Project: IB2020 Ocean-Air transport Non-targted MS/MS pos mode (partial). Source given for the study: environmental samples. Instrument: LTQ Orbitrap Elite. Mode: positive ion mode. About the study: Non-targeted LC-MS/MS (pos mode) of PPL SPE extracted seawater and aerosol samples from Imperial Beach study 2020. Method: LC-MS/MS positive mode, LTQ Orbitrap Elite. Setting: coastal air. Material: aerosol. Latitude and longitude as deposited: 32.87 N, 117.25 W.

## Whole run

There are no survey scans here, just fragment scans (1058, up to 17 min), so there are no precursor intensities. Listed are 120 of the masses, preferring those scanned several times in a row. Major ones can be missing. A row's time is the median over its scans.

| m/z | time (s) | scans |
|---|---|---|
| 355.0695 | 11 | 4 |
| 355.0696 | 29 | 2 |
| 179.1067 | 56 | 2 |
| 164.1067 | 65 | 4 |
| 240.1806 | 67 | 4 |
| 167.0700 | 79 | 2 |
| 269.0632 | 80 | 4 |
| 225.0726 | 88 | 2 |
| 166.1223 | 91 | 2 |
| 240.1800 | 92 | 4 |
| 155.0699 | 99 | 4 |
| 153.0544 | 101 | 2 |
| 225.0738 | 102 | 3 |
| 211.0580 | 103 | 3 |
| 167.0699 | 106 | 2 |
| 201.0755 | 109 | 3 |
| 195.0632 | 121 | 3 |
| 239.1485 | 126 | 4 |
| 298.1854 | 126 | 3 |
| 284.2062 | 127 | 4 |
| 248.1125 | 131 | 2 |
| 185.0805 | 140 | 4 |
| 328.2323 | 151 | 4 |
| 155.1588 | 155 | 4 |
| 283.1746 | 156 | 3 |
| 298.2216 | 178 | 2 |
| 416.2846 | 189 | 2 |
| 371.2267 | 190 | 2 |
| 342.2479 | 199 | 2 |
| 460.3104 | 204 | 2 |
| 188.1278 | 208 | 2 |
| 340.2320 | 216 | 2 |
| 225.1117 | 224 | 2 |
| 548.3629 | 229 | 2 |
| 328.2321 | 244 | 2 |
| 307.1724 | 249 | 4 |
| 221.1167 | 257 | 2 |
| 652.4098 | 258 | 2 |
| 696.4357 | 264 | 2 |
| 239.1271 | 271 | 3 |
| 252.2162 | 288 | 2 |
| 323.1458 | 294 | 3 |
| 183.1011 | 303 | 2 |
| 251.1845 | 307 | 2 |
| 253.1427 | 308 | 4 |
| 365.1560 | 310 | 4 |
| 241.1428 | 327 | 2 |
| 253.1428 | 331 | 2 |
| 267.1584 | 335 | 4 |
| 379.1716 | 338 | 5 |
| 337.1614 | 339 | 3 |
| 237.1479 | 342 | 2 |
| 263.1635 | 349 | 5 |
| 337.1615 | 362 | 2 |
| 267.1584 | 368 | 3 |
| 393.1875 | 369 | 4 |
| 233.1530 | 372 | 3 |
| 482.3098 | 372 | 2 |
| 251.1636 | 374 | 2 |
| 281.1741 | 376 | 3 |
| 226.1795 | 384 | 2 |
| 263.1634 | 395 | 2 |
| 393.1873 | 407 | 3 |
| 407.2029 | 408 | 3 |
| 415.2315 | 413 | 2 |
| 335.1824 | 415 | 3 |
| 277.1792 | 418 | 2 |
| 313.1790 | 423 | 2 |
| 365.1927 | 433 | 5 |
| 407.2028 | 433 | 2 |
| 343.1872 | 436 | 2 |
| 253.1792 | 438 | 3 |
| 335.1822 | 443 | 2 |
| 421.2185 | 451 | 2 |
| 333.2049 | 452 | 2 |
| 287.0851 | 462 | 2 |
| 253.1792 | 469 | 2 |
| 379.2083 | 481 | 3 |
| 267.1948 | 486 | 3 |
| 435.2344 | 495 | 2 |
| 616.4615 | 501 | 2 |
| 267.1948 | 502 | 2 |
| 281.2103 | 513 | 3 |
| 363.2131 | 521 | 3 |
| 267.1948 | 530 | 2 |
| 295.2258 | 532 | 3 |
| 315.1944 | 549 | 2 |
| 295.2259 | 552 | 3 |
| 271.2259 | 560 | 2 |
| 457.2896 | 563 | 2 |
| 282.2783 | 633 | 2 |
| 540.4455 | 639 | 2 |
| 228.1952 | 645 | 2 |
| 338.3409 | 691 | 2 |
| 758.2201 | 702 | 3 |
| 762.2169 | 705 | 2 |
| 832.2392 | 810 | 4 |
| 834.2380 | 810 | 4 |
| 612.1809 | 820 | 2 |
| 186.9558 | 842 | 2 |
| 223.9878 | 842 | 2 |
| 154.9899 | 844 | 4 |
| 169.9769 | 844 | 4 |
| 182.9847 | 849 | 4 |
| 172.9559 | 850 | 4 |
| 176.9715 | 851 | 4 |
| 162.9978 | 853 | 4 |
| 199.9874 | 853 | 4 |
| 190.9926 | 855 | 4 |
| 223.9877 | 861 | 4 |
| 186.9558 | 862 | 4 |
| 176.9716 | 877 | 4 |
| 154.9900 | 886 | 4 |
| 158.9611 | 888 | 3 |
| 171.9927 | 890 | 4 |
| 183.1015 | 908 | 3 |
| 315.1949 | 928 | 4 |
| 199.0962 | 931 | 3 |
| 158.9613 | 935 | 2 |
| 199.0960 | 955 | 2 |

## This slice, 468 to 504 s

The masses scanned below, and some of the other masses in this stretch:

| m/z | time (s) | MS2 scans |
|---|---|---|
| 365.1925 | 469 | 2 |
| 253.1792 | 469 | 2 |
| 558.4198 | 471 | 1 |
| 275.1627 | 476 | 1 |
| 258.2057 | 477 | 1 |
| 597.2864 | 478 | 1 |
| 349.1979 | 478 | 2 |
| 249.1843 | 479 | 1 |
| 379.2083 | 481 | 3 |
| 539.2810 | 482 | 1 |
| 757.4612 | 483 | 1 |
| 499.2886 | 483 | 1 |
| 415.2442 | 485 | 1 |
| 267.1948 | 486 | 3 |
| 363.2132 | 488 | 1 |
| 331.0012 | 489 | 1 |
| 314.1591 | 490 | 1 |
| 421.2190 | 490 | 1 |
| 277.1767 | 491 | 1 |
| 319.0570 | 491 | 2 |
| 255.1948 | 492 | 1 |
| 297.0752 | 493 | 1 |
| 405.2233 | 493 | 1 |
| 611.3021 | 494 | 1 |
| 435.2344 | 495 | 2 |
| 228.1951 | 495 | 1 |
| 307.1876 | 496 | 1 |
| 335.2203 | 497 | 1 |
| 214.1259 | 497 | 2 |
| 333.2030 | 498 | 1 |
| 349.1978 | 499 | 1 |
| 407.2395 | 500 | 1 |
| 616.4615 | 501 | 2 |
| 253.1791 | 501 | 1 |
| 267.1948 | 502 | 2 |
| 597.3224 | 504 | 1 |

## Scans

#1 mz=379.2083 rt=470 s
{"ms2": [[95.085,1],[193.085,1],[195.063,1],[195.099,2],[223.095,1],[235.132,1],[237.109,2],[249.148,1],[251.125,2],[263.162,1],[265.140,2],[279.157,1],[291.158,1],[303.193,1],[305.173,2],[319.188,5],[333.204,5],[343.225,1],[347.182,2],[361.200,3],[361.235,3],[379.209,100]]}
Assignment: Tentative composition C19H32NaO6+.
Fragment ions: 95.085 = C7H11+; 193.085 = C11H13O3+; 195.063 = C8H12NaO4+; 195.099 = C9H16NaO3+; 235.132 = C14H19O3+; 237.109 = C11H18NaO4+; 249.148 = C15H21O3+; 251.125 = C12H20NaO4+; 265.140 = C13H22NaO4+; 279.157 = C16H23O4+; 291.158 = C17H23O4+; 305.173 = C18H25O4+; 319.188 = C19H27O4+; 347.182 = C18H28NaO5+ (loss of CH4O); 379.209 = C19H32NaO6+ precursor

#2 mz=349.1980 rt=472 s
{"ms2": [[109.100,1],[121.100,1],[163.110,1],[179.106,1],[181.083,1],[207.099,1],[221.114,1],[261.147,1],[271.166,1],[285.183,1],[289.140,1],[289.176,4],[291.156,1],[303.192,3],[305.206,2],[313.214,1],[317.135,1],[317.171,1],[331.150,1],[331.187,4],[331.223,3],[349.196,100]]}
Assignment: Ion C18H30NaO5+, likely [M+Na]+ of C18H30O5; structure open. A better scan would help confirm this.
Fragment ions: 109.100 = C8H13+; 121.100 = C9H13+; 179.106 = C11H15O2+; 181.083 = C8H14NaO3+; 207.099 = C10H16NaO3+; 221.114 = C11H18NaO3+; 261.147 = C16H21O3+; 271.166 = C16H24NaO2+ (loss of C2H6O3); 289.140 = C15H22NaO4+ (loss of C3H8O); 289.176 = C16H26NaO3+ (loss of C2H4O2); 291.156 = C15H24NaO4+ (loss of C3H6O); 303.192 = C17H28NaO3+ (loss of CH2O2); 317.171 = C17H26NaO4+ (loss of CH4O); 331.187 = C18H28NaO4+ (loss of H2O); 349.196 = C18H30NaO5+ precursor

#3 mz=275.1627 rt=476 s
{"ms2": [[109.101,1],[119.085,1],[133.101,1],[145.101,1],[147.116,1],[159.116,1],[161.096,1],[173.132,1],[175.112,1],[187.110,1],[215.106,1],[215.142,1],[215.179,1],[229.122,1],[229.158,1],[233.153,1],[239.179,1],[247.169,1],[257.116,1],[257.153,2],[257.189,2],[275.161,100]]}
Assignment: Precursor loses H2O to 257.153, CH2O2 to 229.158, C2H6O to 229.122, C2H4O2 to 215.142. Small ions: 173.132 C13H17+, 159.116 C12H15+, 147.116 C11H15+, 145.101 C11H13+, 133.101 C10H13+, 119.085 C9H11+, 109.101 C8H13+.

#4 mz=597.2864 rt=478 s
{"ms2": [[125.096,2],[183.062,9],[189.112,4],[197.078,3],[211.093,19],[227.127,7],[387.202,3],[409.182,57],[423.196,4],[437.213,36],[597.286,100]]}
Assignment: Tentative composition C28H46NaO12+.
Fragment ions: 125.096 = C8H13O+; 183.062 = C7H12NaO4+; 189.112 = C9H17O4+; 197.078 = C8H14NaO4+; 211.093 = C9H16NaO4+; 227.127 = C12H19O4+; 409.182 = C19H30NaO8+; 437.213 = C21H34NaO8+; 597.286 = C28H46NaO12+ precursor

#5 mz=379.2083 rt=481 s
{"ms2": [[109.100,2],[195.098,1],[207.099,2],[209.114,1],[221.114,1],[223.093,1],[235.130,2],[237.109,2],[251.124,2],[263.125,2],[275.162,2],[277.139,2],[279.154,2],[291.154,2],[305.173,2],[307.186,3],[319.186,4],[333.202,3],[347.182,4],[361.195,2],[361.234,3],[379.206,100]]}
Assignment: Tentative composition C19H32NaO6+.
Fragment ions: 109.100 = C8H13+; 195.098 = C9H16NaO3+; 207.099 = C10H16NaO3+; 209.114 = C10H18NaO3+; 221.114 = C11H18NaO3+; 223.093 = C10H16NaO4+; 235.130 = C12H20NaO3+; 237.109 = C11H18NaO4+; 251.124 = C12H20NaO4+; 263.125 = C13H20NaO4+; 277.139 = C14H22NaO4+; 305.173 = C18H25O4+; 319.186 = C17H28NaO4+ (loss of C2H4O2); 333.202 = C18H30NaO4+ (loss of CH2O2); 347.182 = C18H28NaO5+ (loss of CH4O); 379.206 = C19H32NaO6+ precursor

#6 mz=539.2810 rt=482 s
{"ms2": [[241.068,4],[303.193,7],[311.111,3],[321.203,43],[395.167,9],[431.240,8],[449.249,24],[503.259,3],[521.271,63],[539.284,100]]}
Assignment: Precursor loses H2O to 521.271.

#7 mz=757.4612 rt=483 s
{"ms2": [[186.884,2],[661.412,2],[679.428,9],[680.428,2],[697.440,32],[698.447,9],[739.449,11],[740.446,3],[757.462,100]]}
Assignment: Tentative composition C42H65N2O10+. A better scan would help confirm this.
Fragment ions: 679.428 = C40H59N2O7+ (loss of C2H6O3); 697.440 = C40H61N2O8+ (loss of C2H4O2); 698.447 = C40H62N2O8+•; 739.449 = C42H63N2O9+ (loss of H2O); 757.462 = C42H65N2O10+ precursor

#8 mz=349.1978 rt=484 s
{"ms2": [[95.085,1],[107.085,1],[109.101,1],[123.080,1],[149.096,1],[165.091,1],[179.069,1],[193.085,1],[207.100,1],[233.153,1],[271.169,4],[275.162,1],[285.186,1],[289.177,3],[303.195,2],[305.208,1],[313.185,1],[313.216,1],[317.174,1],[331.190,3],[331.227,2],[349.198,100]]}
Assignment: Tentative composition C18H30NaO5+.
Fragment ions: 95.085 = C7H11+; 107.085 = C8H11+; 109.101 = C8H13+; 123.080 = C8H11O+; 149.096 = C10H13O+; 165.091 = C10H13O2+; 179.069 = C10H11O3+; 193.085 = C11H13O3+; 207.100 = C12H15O3+; 233.153 = C15H21O2+; 271.169 = C18H23O2+; 275.162 = C17H23O3+; 305.208 = C17H30NaO3+ (loss of CO2); 349.198 = C18H30NaO5+ precursor

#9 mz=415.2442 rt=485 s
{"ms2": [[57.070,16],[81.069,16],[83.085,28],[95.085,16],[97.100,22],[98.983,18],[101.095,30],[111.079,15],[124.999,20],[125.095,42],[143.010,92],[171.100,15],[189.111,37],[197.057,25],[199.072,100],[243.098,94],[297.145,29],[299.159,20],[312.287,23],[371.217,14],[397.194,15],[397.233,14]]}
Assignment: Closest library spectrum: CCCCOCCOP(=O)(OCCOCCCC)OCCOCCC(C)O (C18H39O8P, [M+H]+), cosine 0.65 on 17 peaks; too weak to name it. Candidate ion formulas, none certain: C18H40O8P+, score 0.83; C23H36NaO5+, score 0.14. If right, neutral C18H39O8P, [M+H]+. Assuming C18H40O8P+: fragments: 397.233 C18H38O7P+, 297.145 C12H26O6P+, 243.098 C8H20O6P+, 199.072 C6H16O5P+, 197.057 C6H14O5P+, 189.111 C9H17O4+, 171.100 C9H15O3+, 143.010 C2H8O5P+, 125.095 C8H13O+, 124.999 C2H6O4P+, 111.079 C7H11O+, 101.095 C6H13O+, 98.983 H4O4P+, 97.100 C7H13+, 95.085 C7H11+, 83.085 C6H11+, 81.069 C6H9+, 57.070 C4H9+. Precursor loses H2O to 397.233.

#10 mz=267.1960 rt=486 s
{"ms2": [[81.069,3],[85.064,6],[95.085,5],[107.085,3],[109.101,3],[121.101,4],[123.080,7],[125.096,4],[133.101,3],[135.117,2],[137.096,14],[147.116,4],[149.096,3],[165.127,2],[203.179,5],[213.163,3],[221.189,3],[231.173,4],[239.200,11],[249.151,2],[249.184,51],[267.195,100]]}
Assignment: Small ions: 147.116 C11H15+, 137.096 C9H13O+, 133.101 C10H13+, 125.096 C8H13O+, 123.080 C8H11O+, 121.101 C9H13+, 109.101 C8H13+, 107.085 C8H11+, 95.085 C7H11+, 85.064 C5H9O+, 81.069 C6H9+.

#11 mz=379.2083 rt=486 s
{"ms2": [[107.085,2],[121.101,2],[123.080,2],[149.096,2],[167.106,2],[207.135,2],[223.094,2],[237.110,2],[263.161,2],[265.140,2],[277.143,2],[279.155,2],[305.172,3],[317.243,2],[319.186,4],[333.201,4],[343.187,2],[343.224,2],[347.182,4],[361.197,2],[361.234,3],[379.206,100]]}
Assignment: Tentative composition C19H32NaO6+. A better scan would help confirm this.
Fragment ions: 107.085 = C8H11+; 121.101 = C9H13+; 123.080 = C8H11O+; 149.096 = C10H13O+; 167.106 = C10H15O2+; 207.135 = C11H20NaO2+; 223.094 = C10H16NaO4+; 237.110 = C11H18NaO4+; 263.161 = C14H24NaO3+; 265.140 = C13H22NaO4+; 277.143 = C16H21O4+; 279.155 = C14H24NaO4+; 305.172 = C16H26NaO4+ (loss of C3H6O2); 319.186 = C17H28NaO4+ (loss of C2H4O2); 347.182 = C18H28NaO5+ (loss of CH4O); 361.197 = C19H30NaO5+ (loss of H2O); 379.206 = C19H32NaO6+ precursor

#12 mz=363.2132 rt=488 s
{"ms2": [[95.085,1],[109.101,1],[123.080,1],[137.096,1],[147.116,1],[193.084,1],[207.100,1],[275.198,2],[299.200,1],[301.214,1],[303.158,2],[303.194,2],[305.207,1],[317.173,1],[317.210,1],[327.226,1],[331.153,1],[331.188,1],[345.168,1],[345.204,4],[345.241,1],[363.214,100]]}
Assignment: Tentative composition C19H32NaO5+.
Fragment ions: 95.085 = C7H11+; 109.101 = C8H13+; 123.080 = C8H11O+; 137.096 = C9H13O+; 147.116 = C11H15+; 207.100 = C12H15O3+; 275.198 = C16H28NaO2+ (loss of C3H4O3); 301.214 = C18H30NaO2+ (loss of CH2O3); 303.194 = C19H27O3+; 305.207 = C17H30NaO3+ (loss of C2H2O2); 363.214 = C19H32NaO5+ precursor

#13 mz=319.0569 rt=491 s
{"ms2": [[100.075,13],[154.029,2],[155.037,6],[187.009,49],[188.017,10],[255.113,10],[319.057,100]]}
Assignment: Ion C10H20N2NaO2S3+, likely [M+Na]+ of C10H20N2O2S3; structure open.
Chance of each structure for C10H20N2O2S3 [M+Na]+: CCN(CC)C(=O)SSSC(=O)N(CC)CC (in silico) (20%); none of these (80%)
Fragment ions: 100.075 = C5H10NO+; 154.029 = C5H9NNaOS+; 188.017 = C5H11NNaOS2+; 255.113 = C10H20N2NaO2S+ (loss of S2); 319.057 = C10H20N2NaO2S3+ precursor

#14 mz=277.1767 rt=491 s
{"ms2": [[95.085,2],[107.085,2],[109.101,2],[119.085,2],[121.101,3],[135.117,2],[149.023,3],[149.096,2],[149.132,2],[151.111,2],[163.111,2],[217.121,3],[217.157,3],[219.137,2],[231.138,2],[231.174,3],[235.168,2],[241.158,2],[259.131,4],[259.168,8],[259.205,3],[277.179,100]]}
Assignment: Small ions: 151.111 C10H15O+, 149.132 C11H17+, 135.117 C10H15+, 121.101 C9H13+, 109.101 C8H13+, 107.085 C8H11+, 95.085 C7H11+.

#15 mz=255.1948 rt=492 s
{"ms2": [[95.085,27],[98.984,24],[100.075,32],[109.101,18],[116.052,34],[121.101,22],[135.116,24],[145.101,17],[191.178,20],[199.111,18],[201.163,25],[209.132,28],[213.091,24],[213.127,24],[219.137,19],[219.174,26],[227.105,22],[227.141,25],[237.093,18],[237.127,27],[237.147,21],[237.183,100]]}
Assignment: Composition C15H27O3+; not identified further.

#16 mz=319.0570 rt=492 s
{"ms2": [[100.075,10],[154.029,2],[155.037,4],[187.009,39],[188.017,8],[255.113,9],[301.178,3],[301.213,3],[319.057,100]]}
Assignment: Ion C10H20N2NaO2S3+, likely [M+Na]+ of C10H20N2O2S3; structure open.
Chance of each structure for C10H20N2O2S3 [M+Na]+: CCN(CC)C(=O)SSSC(=O)N(CC)CC (in silico) (20%); none of these (80%)
Fragment ions: 100.075 = C5H10NO+; 188.017 = C5H11NNaOS2+; 255.113 = C10H20N2NaO2S+ (loss of S2); 319.057 = C10H20N2NaO2S3+ precursor

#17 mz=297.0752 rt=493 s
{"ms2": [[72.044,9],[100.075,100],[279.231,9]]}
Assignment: Comes out with scan 13, and the two masses fit one molecule, C10H20N2O2S3, as [M+Na]+ there and [M+H]+ here. That would make the ion C10H21N2O2S3+.
Fragment ions: 72.044 = C3H6NO+; 100.075 = C5H10NO+

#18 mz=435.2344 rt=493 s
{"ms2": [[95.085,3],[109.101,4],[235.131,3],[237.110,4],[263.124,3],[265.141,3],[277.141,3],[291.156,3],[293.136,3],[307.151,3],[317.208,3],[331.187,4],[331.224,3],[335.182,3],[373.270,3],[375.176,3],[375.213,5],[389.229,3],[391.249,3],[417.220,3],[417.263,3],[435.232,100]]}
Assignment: Tentative composition C22H36NaO7+.
Fragment ions: 95.085 = C7H11+; 109.101 = C8H13+; 237.110 = C11H18NaO4+; 263.124 = C13H20NaO4+; 265.141 = C13H22NaO4+; 277.141 = C14H22NaO4+; 291.156 = C15H24NaO4+; 307.151 = C15H24NaO5+; 317.208 = C18H30NaO3+; 331.187 = C18H28NaO4+; 335.182 = C17H28NaO5+; 375.176 = C19H28NaO6+ (loss of C3H8O); 375.213 = C20H32NaO5+ (loss of C2H4O2); 389.229 = C21H34NaO5+ (loss of CH2O2); 435.232 = C22H36NaO7+ precursor

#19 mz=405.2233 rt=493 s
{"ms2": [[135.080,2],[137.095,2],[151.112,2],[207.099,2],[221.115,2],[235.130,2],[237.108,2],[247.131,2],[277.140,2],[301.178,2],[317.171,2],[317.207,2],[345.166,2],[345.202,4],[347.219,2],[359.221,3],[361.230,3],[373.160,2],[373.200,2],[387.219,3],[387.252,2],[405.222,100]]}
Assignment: Tentative composition C21H34NaO6+.
Fragment ions: 135.080 = C9H11O+; 137.095 = C9H13O+; 151.112 = C10H15O+; 207.099 = C10H16NaO3+; 235.130 = C12H20NaO3+; 237.108 = C11H18NaO4+; 277.140 = C14H22NaO4+; 301.178 = C19H25O3+; 317.171 = C17H26NaO4+ (loss of C4H8O2); 317.207 = C18H30NaO3+ (loss of C3H4O3); 345.166 = C18H26NaO5+ (loss of C3H8O); 345.202 = C19H30NaO4+ (loss of C2H4O2); 347.219 = C19H32NaO4+ (loss of C2H2O2); 405.222 = C21H34NaO6+ precursor

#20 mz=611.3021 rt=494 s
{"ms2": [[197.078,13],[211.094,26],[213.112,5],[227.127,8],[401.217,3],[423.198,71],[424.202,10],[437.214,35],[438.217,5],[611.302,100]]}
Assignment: Tentative composition C29H48NaO12+.
Fragment ions: 197.078 = C8H14NaO4+; 211.094 = C9H16NaO4+; 213.112 = C11H17O4+; 227.127 = C12H19O4+; 423.198 = C20H32NaO8+; 437.214 = C21H34NaO8+; 611.302 = C29H48NaO12+ precursor

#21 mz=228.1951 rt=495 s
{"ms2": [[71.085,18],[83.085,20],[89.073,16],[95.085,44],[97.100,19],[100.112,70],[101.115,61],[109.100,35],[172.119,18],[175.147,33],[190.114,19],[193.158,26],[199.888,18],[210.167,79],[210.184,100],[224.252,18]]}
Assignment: Ion C13H26NO2+, likely [M+H]+ of C13H25NO2; structure open.
Chance of each structure for C13H25NO2 [M+H]+: 13-aminotridec-8-enoic acid, NCCCCC=CCCCCCCC(=O)O (34%); none of these (66%)
Fragment ions: 71.085 = C5H11+; 83.085 = C6H11+; 95.085 = C7H11+; 97.100 = C7H13+; 100.112 = C6H14N+; 109.100 = C8H13+; 175.147 = C13H19+ (loss of 2 H2O + NH3); 193.158 = C13H21O+ (loss of H2O + NH3); 210.184 = C13H24NO+ (loss of H2O)

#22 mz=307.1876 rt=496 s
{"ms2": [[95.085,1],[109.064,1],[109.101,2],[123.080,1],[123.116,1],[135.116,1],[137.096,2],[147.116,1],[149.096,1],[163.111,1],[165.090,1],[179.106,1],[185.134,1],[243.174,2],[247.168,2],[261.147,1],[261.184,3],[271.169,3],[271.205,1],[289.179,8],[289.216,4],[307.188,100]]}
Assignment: Precursor loses C2H6O to 261.147. Small ions: 137.096 C9H13O+, 135.116 C10H15+, 123.116 C9H15+, 123.080 C8H11O+, 109.101 C8H13+, 109.064 C7H9O+, 95.085 C7H11+.

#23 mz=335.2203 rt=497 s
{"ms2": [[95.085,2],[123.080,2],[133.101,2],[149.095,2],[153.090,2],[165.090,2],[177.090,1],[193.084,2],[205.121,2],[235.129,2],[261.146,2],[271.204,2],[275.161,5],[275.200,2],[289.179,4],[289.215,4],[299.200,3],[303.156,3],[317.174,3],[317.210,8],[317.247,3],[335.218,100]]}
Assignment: Precursor loses H2O to 317.210, 2 H2O to 299.200, CH2O2 to 289.215, C2H6O to 289.179. Small ions: 149.095 C10H13O+, 133.101 C10H13+, 123.080 C8H11O+, 95.085 C7H11+.

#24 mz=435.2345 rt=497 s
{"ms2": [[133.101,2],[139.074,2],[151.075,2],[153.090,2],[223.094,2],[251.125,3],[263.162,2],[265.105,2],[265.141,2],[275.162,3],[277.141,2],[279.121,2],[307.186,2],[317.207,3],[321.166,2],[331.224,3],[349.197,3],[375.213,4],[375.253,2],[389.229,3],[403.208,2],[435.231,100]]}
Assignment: Tentative composition C22H36NaO7+.
Fragment ions: 133.101 = C10H13+; 139.074 = C8H11O2+; 151.075 = C9H11O2+; 153.090 = C9H13O2+; 223.094 = C10H16NaO4+; 251.125 = C12H20NaO4+; 265.105 = C12H18NaO5+; 279.121 = C15H19O5+; 317.207 = C18H30NaO3+; 321.166 = C16H26NaO5+; 331.224 = C19H32NaO3+; 349.197 = C18H30NaO5+ (loss of C4H6O2); 375.213 = C20H32NaO5+ (loss of C2H4O2); 389.229 = C21H34NaO5+ (loss of CH2O2); 403.208 = C21H32NaO6+ (loss of CH4O); 435.231 = C22H36NaO7+ precursor

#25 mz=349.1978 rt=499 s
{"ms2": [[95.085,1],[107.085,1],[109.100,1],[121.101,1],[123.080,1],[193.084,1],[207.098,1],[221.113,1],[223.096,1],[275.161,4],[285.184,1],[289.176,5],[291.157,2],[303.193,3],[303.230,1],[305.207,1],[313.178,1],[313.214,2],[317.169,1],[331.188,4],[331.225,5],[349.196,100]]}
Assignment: Tentative composition C18H30NaO5+.
Fragment ions: 95.085 = C7H11+; 107.085 = C8H11+; 109.100 = C8H13+; 121.101 = C9H13+; 123.080 = C8H11O+; 207.098 = C10H16NaO3+; 223.096 = C12H15O4+; 275.161 = C15H24NaO3+ (loss of C3H6O2); 289.176 = C16H26NaO3+ (loss of C2H4O2); 305.207 = C17H30NaO3+ (loss of CO2); 349.196 = C18H30NaO5+ precursor

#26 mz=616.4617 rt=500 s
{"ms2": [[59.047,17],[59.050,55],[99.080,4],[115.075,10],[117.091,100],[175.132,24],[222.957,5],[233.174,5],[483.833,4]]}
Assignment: Tentatively PPG (10), CC(O)COC(C)COC(C)COC(C)COC(C)COC(C)COC(C)COC(C)COC(C)COC(C)CO (C30H62O11, [M+NH4]+). Likely class: Organooxygen compounds.
Chance of each structure for C30H62O11 [M+NH4]+: PPG (10), CC(O)COC(C)COC(C)COC(C)COC(C)COC(C)COC(C)COC(C)COC(C)COC(C)CO (64%); CC(O)COC(C)COC(C)COC(C)COC(C)COCC(C)OCC(C)OCC(C)OCC(C)OCC(C)O (7%); none of these (29%)
Fragment ions: 59.050 = C3H7O+; 99.080 = C6H11O+; 115.075 = C6H11O2+; 117.091 = C6H13O2+; 175.132 = C9H19O3+; 233.174 = C12H25O4+

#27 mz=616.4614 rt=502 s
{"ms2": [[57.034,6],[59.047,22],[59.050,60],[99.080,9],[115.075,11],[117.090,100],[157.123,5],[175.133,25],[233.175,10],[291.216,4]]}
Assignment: Tentatively PPG (10), CC(O)COC(C)COC(C)COC(C)COC(C)COC(C)COC(C)COC(C)COC(C)COC(C)CO (C30H62O11, [M+NH4]+). Likely class: Organooxygen compounds.
Chance of each structure for C30H62O11 [M+NH4]+: PPG (10), CC(O)COC(C)COC(C)COC(C)COC(C)COC(C)COC(C)COC(C)COC(C)COC(C)CO (65%); CC(O)COC(C)COC(C)COC(C)COC(C)COCC(C)OCC(C)OCC(C)OCC(C)OCC(C)O (7%); none of these (28%)
Fragment ions: 57.034 = C3H5O+; 59.050 = C3H7O+; 99.080 = C6H11O+; 115.075 = C6H11O2+; 117.090 = C6H13O2+; 157.123 = C9H17O2+; 175.133 = C9H19O3+; 233.175 = C12H25O4+; 291.216 = C15H31O5+

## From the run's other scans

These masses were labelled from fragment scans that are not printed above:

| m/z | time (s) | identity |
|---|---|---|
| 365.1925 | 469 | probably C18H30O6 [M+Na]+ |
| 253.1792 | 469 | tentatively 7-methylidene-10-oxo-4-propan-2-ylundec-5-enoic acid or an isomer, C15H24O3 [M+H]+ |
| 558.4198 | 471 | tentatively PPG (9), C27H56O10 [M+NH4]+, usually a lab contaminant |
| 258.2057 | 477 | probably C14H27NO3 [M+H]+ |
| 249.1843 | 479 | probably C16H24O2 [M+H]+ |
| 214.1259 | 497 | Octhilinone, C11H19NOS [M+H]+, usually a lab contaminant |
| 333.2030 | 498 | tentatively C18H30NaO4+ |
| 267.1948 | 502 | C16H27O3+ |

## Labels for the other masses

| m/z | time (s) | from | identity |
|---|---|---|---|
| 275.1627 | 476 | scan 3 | not assigned |
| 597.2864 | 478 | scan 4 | tentatively C28H46NaO12+ |
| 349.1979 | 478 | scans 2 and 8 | probably C18H30O5 [M+Na]+ |
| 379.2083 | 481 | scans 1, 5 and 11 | tentatively C19H32NaO6+ |
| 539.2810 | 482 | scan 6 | not assigned |
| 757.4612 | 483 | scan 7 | tentatively C42H65N2O10+ |
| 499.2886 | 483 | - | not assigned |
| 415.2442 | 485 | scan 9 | not assigned |
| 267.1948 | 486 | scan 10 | not assigned |
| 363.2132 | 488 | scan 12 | tentatively C19H32NaO5+ |
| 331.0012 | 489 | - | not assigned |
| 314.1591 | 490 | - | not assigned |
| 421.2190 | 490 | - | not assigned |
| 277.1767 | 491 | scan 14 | not assigned |
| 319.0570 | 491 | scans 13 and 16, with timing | probably [M+Na]+ of the molecule that gives 297.0752 (C10H20N2O2S3) |
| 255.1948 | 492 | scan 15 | probably C15H27O3+ |
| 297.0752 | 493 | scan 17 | probably C10H20N2O2S3 [M+H]+ |
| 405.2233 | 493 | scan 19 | tentatively C21H34NaO6+ |
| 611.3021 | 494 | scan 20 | tentatively C29H48NaO12+ |
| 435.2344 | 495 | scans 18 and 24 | tentatively C22H36NaO7+ |
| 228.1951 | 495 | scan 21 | probably C13H25NO2 [M+H]+ |
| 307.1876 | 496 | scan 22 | not assigned |
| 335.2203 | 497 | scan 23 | not assigned |
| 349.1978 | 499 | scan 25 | tentatively C18H30NaO5+ |
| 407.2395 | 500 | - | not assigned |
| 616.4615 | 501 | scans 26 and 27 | tentatively PPG (10), C30H62O11 [M+NH4]+, usually a lab contaminant |
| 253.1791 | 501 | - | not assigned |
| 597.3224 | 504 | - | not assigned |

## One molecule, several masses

- At 493 s, 2 masses probably come from one molecule, C10H20N2O2S3: 297.0752 [M+H]+ and 319.0570 [M+Na]+.